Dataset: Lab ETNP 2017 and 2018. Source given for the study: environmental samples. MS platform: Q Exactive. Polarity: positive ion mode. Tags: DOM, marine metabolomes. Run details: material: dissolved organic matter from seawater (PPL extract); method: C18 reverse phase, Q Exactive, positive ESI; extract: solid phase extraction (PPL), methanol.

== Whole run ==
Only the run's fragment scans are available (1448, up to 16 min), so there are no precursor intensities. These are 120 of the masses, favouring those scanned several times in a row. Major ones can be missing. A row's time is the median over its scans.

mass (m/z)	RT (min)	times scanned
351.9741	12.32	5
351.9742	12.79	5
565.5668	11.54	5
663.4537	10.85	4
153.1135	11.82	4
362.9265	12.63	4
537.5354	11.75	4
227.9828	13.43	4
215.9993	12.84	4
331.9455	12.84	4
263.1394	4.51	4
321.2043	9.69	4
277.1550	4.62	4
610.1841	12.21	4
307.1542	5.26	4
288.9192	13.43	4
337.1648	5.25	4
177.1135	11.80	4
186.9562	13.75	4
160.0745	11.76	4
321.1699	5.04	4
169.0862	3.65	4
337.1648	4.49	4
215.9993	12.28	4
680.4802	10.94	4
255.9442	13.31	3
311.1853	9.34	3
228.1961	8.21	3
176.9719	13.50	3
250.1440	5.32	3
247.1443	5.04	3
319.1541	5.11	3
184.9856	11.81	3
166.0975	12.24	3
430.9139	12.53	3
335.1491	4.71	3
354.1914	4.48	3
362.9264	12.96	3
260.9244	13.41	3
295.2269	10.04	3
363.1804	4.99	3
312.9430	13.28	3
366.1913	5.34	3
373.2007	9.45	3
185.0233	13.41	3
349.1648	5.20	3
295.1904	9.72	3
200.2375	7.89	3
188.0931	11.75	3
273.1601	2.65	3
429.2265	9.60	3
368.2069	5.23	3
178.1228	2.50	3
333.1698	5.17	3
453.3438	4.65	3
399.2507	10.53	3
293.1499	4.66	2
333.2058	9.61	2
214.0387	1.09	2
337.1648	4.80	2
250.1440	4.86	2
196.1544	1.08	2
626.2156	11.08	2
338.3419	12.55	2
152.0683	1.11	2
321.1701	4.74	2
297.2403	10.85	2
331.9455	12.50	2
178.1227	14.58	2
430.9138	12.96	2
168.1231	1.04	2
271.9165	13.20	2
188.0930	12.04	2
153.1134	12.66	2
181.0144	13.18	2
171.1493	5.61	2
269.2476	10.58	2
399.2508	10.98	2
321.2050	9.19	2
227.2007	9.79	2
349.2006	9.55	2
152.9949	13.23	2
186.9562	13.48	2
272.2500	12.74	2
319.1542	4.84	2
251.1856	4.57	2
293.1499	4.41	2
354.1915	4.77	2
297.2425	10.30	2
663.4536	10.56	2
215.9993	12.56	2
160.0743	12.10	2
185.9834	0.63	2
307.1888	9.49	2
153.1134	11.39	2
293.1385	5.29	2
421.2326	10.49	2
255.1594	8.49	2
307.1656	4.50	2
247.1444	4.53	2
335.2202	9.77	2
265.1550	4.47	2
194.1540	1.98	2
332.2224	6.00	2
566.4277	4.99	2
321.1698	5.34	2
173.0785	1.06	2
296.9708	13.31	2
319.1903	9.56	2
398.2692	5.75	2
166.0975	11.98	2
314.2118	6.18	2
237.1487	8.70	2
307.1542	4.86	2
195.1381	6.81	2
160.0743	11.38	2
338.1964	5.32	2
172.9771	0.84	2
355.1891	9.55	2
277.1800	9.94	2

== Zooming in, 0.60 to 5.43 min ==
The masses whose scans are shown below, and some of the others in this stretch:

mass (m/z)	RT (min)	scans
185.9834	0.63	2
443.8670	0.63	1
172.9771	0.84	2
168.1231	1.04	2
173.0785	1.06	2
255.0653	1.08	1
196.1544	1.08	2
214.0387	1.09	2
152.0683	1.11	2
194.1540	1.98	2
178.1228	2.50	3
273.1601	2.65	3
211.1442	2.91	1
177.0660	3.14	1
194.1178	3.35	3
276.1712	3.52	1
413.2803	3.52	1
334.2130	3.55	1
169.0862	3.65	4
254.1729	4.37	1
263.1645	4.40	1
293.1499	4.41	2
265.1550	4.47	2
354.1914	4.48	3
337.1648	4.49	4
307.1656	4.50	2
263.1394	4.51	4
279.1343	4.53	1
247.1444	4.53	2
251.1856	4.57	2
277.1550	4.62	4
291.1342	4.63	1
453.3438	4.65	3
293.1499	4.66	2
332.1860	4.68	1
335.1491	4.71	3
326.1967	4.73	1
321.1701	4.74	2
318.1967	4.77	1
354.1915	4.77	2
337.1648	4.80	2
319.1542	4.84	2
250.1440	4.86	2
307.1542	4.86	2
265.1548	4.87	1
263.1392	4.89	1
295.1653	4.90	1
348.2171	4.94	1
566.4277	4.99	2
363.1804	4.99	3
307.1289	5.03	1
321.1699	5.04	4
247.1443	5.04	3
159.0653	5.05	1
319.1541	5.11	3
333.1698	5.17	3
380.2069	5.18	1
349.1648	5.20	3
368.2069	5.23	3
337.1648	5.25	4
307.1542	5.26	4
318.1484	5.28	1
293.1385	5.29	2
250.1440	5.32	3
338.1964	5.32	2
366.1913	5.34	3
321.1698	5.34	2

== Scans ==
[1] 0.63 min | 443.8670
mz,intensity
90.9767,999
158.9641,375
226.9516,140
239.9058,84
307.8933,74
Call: Reads as inorganic or metal-containing ion. Confidence 0.80.

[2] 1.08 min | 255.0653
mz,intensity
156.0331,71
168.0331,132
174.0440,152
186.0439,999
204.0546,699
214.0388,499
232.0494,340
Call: Reads as metal adduct ion. Confidence 0.78.

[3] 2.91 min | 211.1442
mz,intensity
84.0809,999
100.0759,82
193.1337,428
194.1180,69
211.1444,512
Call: Likely formula C11H18N2O2 ([M+H]+, ion C11H19N2O2+). Confidence 0.77.
Fragment ions:
  211.1444 C11H19N2O2+ precursor
  194.1180 C11H16NO2+ (NH3 lost)
  193.1337 C11H17N2O+ (H2O lost)
  100.0759 C5H10NO+
  84.0809 C5H10N+

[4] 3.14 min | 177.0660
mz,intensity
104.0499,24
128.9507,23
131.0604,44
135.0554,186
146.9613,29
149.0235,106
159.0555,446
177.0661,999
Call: Likely formula C9H8N2O2 ([M+H]+, ion C9H9N2O2+). Confidence 0.92.
Fragment ions:
  177.0661 C9H9N2O2+ precursor
  159.0555 C9H7N2O+ (H2O lost)
  135.0554 C7H7N2O+ (C2H2O lost)
  131.0604 C8H7N2+ (CH2O2 lost)
  104.0499 C7H6N+ (C2H3NO2 lost)

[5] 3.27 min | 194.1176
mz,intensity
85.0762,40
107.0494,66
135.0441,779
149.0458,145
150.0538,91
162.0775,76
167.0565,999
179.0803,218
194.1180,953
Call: Ion formula probably C11H16NO2+.

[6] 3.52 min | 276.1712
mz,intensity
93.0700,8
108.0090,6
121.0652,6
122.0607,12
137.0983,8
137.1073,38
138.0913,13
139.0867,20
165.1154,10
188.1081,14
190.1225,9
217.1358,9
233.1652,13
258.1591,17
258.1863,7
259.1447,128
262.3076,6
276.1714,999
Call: Likely formula C15H21N3O2 ([M+H]+, ion C15H22N3O2+). Confidence 0.74.
Fragment ions:
  276.1714 C15H22N3O2+ precursor
  259.1447 C15H19N2O2+ (NH3 lost)
  233.1652 C14H21N2O+ (HNCO lost)
  190.1225 C12H16NO+ (C3H6N2O lost)
  188.1081 C12H14NO+ (C3H8N2O lost)
  139.0867 C7H11N2O+
  138.0913 C8H12NO+
  137.1073 C8H13N2+
  122.0607 C7H8NO+
  121.0652 C8H9O+
  93.0700 C7H9+
Candidates for C15H21N3O2 [M+H]+, with the chance of each:
  N#CC1(C(=O)N2CCC3NC(=O)CCC3C2)CCCC1 26%
  not listed 74%

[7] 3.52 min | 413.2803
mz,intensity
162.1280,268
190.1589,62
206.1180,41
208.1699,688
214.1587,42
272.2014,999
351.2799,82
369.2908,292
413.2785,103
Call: Likely formula C25H36N2O3 ([M+H]+, ion C25H37N2O3+). Confidence 0.78.
Fragment ions:
  413.2785 C25H37N2O3+ precursor
  369.2908 C24H37N2O+ (CO2 lost)
  351.2799 C24H35N2+ (CH2O3 lost)
  272.2014 C18H26NO+
  214.1587 C15H20N+
  208.1699 C13H22NO+
  206.1180 C12H16NO2+
  190.1589 C13H20N+
  162.1280 C11H16N+

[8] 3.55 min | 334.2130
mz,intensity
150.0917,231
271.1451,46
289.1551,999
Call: Ion formula probably C18H28N3O3+. Confidence 0.80.
Fragment ions:
  289.1551 C16H21N2O3+ (C2H7N lost)
  271.1451 C16H19N2O2+
  150.0917 C9H12NO+

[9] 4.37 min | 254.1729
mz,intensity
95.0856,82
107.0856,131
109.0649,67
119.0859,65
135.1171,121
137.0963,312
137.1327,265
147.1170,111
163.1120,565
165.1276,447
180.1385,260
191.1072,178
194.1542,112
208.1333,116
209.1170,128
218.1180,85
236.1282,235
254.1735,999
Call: No formula scored well. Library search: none.

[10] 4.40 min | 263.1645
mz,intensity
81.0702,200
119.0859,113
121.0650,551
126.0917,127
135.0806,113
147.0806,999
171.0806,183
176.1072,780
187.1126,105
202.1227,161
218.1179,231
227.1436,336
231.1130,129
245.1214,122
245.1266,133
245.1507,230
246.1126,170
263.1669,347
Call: Neutral losses: 2 H2O to 227.1436. Fragments with one fitting formula: 135.0806 C9H11O+, 126.0917 C7H12NO+, 121.0650 C8H9O+, 119.0859 C9H11+, 81.0702 C6H9+. No formula scored well. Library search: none.

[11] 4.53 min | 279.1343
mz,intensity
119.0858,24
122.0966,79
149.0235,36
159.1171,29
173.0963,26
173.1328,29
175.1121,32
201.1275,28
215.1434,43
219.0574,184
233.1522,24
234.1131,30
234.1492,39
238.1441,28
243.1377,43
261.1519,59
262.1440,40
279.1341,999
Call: Neutral losses: CH3NO to 234.1131. Fragments with one fitting formula: 173.1328 C13H17+, 159.1171 C12H15+, 122.0966 C8H12N+, 119.0858 C9H11+. No formula scored well. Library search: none.

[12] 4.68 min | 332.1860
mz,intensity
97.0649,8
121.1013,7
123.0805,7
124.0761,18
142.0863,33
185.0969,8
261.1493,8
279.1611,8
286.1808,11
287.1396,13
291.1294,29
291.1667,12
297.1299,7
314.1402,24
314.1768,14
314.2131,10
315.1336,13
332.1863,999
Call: Ion formula probably C19H26NO4+. This scan alone may not settle the call.

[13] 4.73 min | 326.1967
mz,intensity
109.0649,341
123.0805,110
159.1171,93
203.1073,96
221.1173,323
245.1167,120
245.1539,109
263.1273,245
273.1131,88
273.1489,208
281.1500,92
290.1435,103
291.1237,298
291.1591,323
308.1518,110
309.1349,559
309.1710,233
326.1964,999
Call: Likely formula C17H24O5 ([M+NH4]+, ion C17H28NO5+). Confidence 0.96.
Fragment ions:
  326.1964 C17H28NO5+ precursor
  309.1710 C17H25O5+ (NH3 lost)
  291.1591 C17H23O4+ (H2O + NH3 lost)
  273.1489 C17H21O3+ (2 H2O + NH3 lost)
  263.1273 C15H19O4+
  245.1539 C16H21O2+
  245.1167 C15H17O3+
  221.1173 C13H17O3+
  159.1171 C12H15+
  123.0805 C8H11O+
  109.0649 C7H9O+

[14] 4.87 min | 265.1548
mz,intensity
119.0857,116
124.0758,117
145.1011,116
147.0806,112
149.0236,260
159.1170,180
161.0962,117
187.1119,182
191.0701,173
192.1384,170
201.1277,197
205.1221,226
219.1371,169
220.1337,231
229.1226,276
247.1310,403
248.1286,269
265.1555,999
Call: Ion formula C14H21N2O3+; adduct and structure open. This scan alone may not settle the call. Confidence 0.95.
Fragment ions:
  265.1555 C14H21N2O3+ precursor
  248.1286 C14H18NO3+ (NH3 lost)
  220.1337 C13H18NO2+ (CH3NO lost)
  205.1221 C13H17O2+ (CH4N2O lost)
  192.1384 C12H18NO+ (C2H3NO2 lost)
  191.0701 C11H11O3+ (C3H10N2 lost)
  187.1119 C13H15O+ (CH6N2O2 lost)
  161.0962 C11H13O+
  159.1170 C12H15+
  149.0236 C8H5O3+
  147.0806 C10H11O+
  145.1011 C11H13+
  124.0758 C7H10NO+
  119.0857 C9H11+

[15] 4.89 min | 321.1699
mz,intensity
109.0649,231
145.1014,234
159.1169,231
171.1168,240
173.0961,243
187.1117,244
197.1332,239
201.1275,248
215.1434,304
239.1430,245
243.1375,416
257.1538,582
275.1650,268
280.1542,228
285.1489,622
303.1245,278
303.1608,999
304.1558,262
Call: Neutral losses: 2 H2O to 285.1489, CH2O2 to 275.1650, CH2O2 + H2O to 257.1538, C6H10O5 to 159.1169. Fragments with one fitting formula: 171.1168 C13H15+, 159.1169 C12H15+, 145.1014 C11H13+, 109.0649 C7H9O+. No formula scored well. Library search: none.

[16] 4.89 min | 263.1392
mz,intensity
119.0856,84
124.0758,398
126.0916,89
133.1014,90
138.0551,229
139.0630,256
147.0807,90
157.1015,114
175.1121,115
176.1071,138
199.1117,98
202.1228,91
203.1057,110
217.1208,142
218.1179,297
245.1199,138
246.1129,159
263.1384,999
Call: Ion formula C14H19N2O3+; adduct and structure open. This scan alone may not settle the call. Confidence 0.94.
Fragment ions:
  263.1384 C14H19N2O3+ precursor
  246.1129 C14H16NO3+ (NH3 lost)
  218.1179 C13H16NO2+ (CH3NO lost)
  202.1228 C13H16NO+ (CH3NO2 lost)
  176.1071 C11H14NO+ (C3H5NO2 lost)
  175.1121 C12H15O+ (C2H4N2O2 lost)
  157.1015 C12H13+
  147.0807 C10H11O+
  139.0630 C7H9NO2+•
  138.0551 C7H8NO2+
  133.1014 C10H13+
  126.0916 C7H12NO+
  124.0758 C7H10NO+
  119.0856 C9H11+

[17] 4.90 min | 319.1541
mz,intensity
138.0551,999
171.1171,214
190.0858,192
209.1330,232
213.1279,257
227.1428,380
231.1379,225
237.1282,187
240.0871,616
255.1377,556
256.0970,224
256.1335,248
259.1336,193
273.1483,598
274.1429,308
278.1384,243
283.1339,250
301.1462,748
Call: Neutral losses: 2 H2O to 283.1339, CH2O2 to 273.1483, C2H4O2 to 259.1336, CH2O2 + H2O to 255.1377. Fragments with one fitting formula: 171.1171 C13H15+, 138.0551 C7H8NO2+. No formula scored well. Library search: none.

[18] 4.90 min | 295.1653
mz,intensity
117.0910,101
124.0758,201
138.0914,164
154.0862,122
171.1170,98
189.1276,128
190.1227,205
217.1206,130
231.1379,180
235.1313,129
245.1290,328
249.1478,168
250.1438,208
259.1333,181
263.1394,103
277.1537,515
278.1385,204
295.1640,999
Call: Ion formula probably C15H23N2O4+. Confidence 0.77.
Fragment ions:
  295.1640 C15H23N2O4+ precursor
  278.1385 C15H20NO4+ (NH3 lost)
  263.1394 C14H19N2O3+ (CH4O lost)
  250.1438 C14H20NO3+ (CH3NO lost)
  245.1290 C14H17N2O2+
  190.1227 C12H16NO+
  189.1276 C13H17O+
  171.1170 C13H15+
  154.0862 C8H12NO2+
  138.0914 C8H12NO+
  124.0758 C7H10NO+
  117.0910 C6H13O2+

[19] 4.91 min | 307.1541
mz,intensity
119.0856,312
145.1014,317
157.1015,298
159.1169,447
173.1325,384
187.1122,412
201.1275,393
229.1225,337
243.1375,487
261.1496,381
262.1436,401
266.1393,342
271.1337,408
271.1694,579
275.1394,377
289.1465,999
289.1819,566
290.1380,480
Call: Neutral losses: 2 H2O to 271.1337, CH2O2 to 261.1496, CH2O2 + H2O to 243.1375, C6H10O5 to 145.1014. Fragments with one fitting formula: 173.1325 C13H17+, 159.1169 C12H15+, 157.1015 C12H13+, 145.1014 C11H13+, 119.0856 C9H11+. No formula scored well. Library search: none.

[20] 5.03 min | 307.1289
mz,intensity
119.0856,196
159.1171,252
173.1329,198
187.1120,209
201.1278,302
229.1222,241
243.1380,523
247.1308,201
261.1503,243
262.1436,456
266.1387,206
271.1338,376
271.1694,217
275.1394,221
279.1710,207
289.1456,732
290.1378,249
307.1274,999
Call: Fragments with one fitting formula: 159.1171 C12H15+, 119.0856 C9H11+. No formula scored well. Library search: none.

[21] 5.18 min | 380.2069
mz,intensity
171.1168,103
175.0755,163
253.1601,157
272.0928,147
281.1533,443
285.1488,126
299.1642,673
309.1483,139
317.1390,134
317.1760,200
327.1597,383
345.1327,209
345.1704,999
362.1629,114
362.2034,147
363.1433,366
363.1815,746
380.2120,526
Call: Neutral losses: NH3 to 363.1815, H2O + NH3 to 345.1704. Candidate ion formulas, none certain: C20H30NO6+ 0.88. The first would be C20H26O6 as [M+NH4]+. Under C20H30NO6+: assigned ions: 363.1815 C20H27O6+, 345.1704 C20H25O5+, 327.1597 C20H23O4+, 317.1760 C19H25O4+, 317.1390 C18H21O5+, 309.1483 C20H21O3+, 299.1642 C19H23O3+, 285.1488 C18H21O3+, 281.1533 C19H21O2+, 175.0755 C11H11O2+, 171.1168 C13H15+. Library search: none.

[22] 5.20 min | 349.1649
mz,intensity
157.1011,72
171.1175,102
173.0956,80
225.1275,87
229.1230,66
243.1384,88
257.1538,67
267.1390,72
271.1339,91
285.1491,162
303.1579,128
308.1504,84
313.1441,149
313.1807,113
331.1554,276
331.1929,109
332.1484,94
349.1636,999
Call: Ion formula C19H25O6+; adduct and structure open. Confidence 1.00.
Fragment ions:
  349.1636 C19H25O6+ precursor
  331.1554 C19H23O5+ (H2O lost)
  313.1441 C19H21O4+ (2 H2O lost)
  285.1491 C18H21O3+ (CH2O2 + H2O lost)
  271.1339 C17H19O3+ (C2H6O3 lost)
  267.1390 C18H19O2+
  257.1538 C17H21O2+ (C2H4O4 lost)
  243.1384 C16H19O2+
  229.1230 C15H17O2+
  225.1275 C16H17O+
  173.0956 C12H13O+
  171.1175 C13H15+
  157.1011 C12H13+

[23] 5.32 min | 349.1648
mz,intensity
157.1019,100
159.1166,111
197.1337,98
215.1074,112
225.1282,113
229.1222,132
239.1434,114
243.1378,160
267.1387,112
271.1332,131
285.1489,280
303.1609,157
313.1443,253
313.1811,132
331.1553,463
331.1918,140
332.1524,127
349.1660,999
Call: Ion formula C19H25O6+; adduct and structure open. Confidence 1.00.
Fragment ions:
  349.1660 C19H25O6+ precursor
  331.1553 C19H23O5+ (H2O lost)
  313.1443 C19H21O4+ (2 H2O lost)
  285.1489 C18H21O3+ (CH2O2 + H2O lost)
  271.1332 C17H19O3+ (C2H6O3 lost)
  267.1387 C18H19O2+
  243.1378 C16H19O2+
  239.1434 C17H19O+
  229.1222 C15H17O2+
  225.1282 C16H17O+
  215.1074 C14H15O2+
  159.1166 C12H15+
  157.1019 C12H13+

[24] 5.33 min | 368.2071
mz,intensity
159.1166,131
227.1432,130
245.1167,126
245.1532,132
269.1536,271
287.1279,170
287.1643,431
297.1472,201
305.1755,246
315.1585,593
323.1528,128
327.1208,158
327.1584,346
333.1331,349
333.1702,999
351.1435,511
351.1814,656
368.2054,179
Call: Likely formula C19H26O6 ([M+NH4]+, ion C19H30NO6+). Confidence 0.94.
Fragment ions:
  368.2054 C19H30NO6+ precursor
  351.1814 C19H27O6+ (NH3 lost)
  333.1702 C19H25O5+ (H2O + NH3 lost)
  315.1585 C19H23O4+ (2 H2O + NH3 lost)
  305.1755 C18H25O4+ (CH5NO2 lost)
  287.1643 C18H23O3+
  287.1279 C17H19O4+
  269.1536 C18H21O2+
  245.1532 C16H21O2+
  227.1432 C16H19O+
  159.1166 C12H15+

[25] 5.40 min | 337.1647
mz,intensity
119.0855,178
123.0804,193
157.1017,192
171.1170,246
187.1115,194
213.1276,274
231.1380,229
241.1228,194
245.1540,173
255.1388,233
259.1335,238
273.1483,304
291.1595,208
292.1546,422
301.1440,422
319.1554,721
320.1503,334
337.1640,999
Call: Likely formula C18H24O6 ([M+H]+, ion C18H25O6+). Confidence 0.92.
Fragment ions:
  337.1640 C18H25O6+ precursor
  319.1554 C18H23O5+ (H2O lost)
  301.1440 C18H21O4+ (2 H2O lost)
  291.1595 C17H23O4+ (CH2O2 lost)
  273.1483 C17H21O3+ (CH2O2 + H2O lost)
  259.1335 C16H19O3+ (C2H6O3 lost)
  255.1388 C17H19O2+
  245.1540 C16H21O2+ (C2H4O4 lost)
  241.1228 C16H17O2+
  231.1380 C15H19O2+
  213.1276 C15H17O+
  187.1115 C13H15O+
  171.1170 C13H15+
  157.1017 C12H13+
  123.0804 C8H11O+
  119.0855 C9H11+

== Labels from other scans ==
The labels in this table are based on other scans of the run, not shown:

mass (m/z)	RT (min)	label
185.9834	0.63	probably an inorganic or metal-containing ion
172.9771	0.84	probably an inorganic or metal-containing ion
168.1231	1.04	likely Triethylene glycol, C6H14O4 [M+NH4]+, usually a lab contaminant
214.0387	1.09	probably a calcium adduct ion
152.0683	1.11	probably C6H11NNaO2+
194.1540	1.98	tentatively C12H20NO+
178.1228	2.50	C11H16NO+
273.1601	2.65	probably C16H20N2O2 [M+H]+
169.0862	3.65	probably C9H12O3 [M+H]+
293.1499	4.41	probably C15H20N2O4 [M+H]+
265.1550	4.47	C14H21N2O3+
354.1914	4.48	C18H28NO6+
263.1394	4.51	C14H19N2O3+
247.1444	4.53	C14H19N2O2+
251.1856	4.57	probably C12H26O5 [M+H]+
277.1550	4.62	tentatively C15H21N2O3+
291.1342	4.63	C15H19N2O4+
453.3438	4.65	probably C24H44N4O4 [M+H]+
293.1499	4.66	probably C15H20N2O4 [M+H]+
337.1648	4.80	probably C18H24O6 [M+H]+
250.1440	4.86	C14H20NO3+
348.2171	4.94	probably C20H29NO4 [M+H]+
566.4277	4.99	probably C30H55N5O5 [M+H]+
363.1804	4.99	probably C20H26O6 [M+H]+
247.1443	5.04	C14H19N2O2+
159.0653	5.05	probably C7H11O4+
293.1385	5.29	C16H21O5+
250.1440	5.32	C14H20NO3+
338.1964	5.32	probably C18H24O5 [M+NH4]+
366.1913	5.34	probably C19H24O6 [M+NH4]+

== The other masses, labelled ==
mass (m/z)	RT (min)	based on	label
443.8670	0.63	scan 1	probably an inorganic or metal-containing ion
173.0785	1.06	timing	probably [M+Na]+ of the molecule that gives 168.1231 (likely Triethylene glycol), usually a lab contaminant
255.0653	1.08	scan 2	probably a metal adduct ion
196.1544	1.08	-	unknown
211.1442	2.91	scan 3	probably C11H18N2O2 [M+H]+
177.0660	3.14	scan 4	probably C9H8N2O2 [M+H]+
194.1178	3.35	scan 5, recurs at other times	tentatively C11H16NO2+ (perhaps background, or a peak's tail)
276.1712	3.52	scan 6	probably C15H21N3O2 [M+H]+
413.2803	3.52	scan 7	probably C25H36N2O3 [M+H]+
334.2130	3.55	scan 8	tentatively C18H28N3O3+
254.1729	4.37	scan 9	unknown
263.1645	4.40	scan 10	unknown
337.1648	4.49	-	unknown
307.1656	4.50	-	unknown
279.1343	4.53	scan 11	unknown
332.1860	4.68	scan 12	tentatively C19H26NO4+
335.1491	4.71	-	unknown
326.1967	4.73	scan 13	probably C17H24O5 [M+NH4]+
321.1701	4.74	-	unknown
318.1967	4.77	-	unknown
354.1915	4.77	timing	probably [M+NH4]+ of the molecule that gives 337.1648 (C18H24O6)
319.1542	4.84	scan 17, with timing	probably [M+H-H2O]+ of the molecule that gives 337.1648 (C18H24O6)
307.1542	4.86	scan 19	unknown
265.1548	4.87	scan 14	probably C14H21N2O3+
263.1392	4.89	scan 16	probably C14H19N2O3+
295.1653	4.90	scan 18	tentatively C15H23N2O4+
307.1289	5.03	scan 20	unknown
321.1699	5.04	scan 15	unknown
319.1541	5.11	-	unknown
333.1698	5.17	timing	probably [M+H-H2O]+ of the molecule that gives 368.2069 (C19H26O6)
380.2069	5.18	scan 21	unknown
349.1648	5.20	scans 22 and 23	C19H25O6+
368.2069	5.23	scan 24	probably C19H26O6 [M+NH4]+
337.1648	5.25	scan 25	probably C18H24O6 [M+H]+
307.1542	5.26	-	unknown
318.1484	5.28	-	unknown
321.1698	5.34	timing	probably [M+H]+ of the molecule that gives 338.1964 (C18H24O5)

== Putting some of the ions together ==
- At 1.04 min, 2 masses probably come from one molecule, likely Triethylene glycol (C6H14O4), usually a lab contaminant: 168.1231 [M+NH4]+ and 173.0785 [M+Na]+.
- At 4.80 min, 3 masses probably come from one molecule, C18H24O6: 337.1648 [M+H]+, 354.1915 [M+NH4]+ and 319.1542 [M+H-H2O]+.
- At 5.23 min, 2 masses probably come from one molecule, C19H26O6: 368.2069 [M+NH4]+ and 333.1698 [M+H-H2O]+.
- At 5.32 min, 2 masses probably come from one molecule, C18H24O5: 338.1964 [M+NH4]+ and 321.1698 [M+H]+.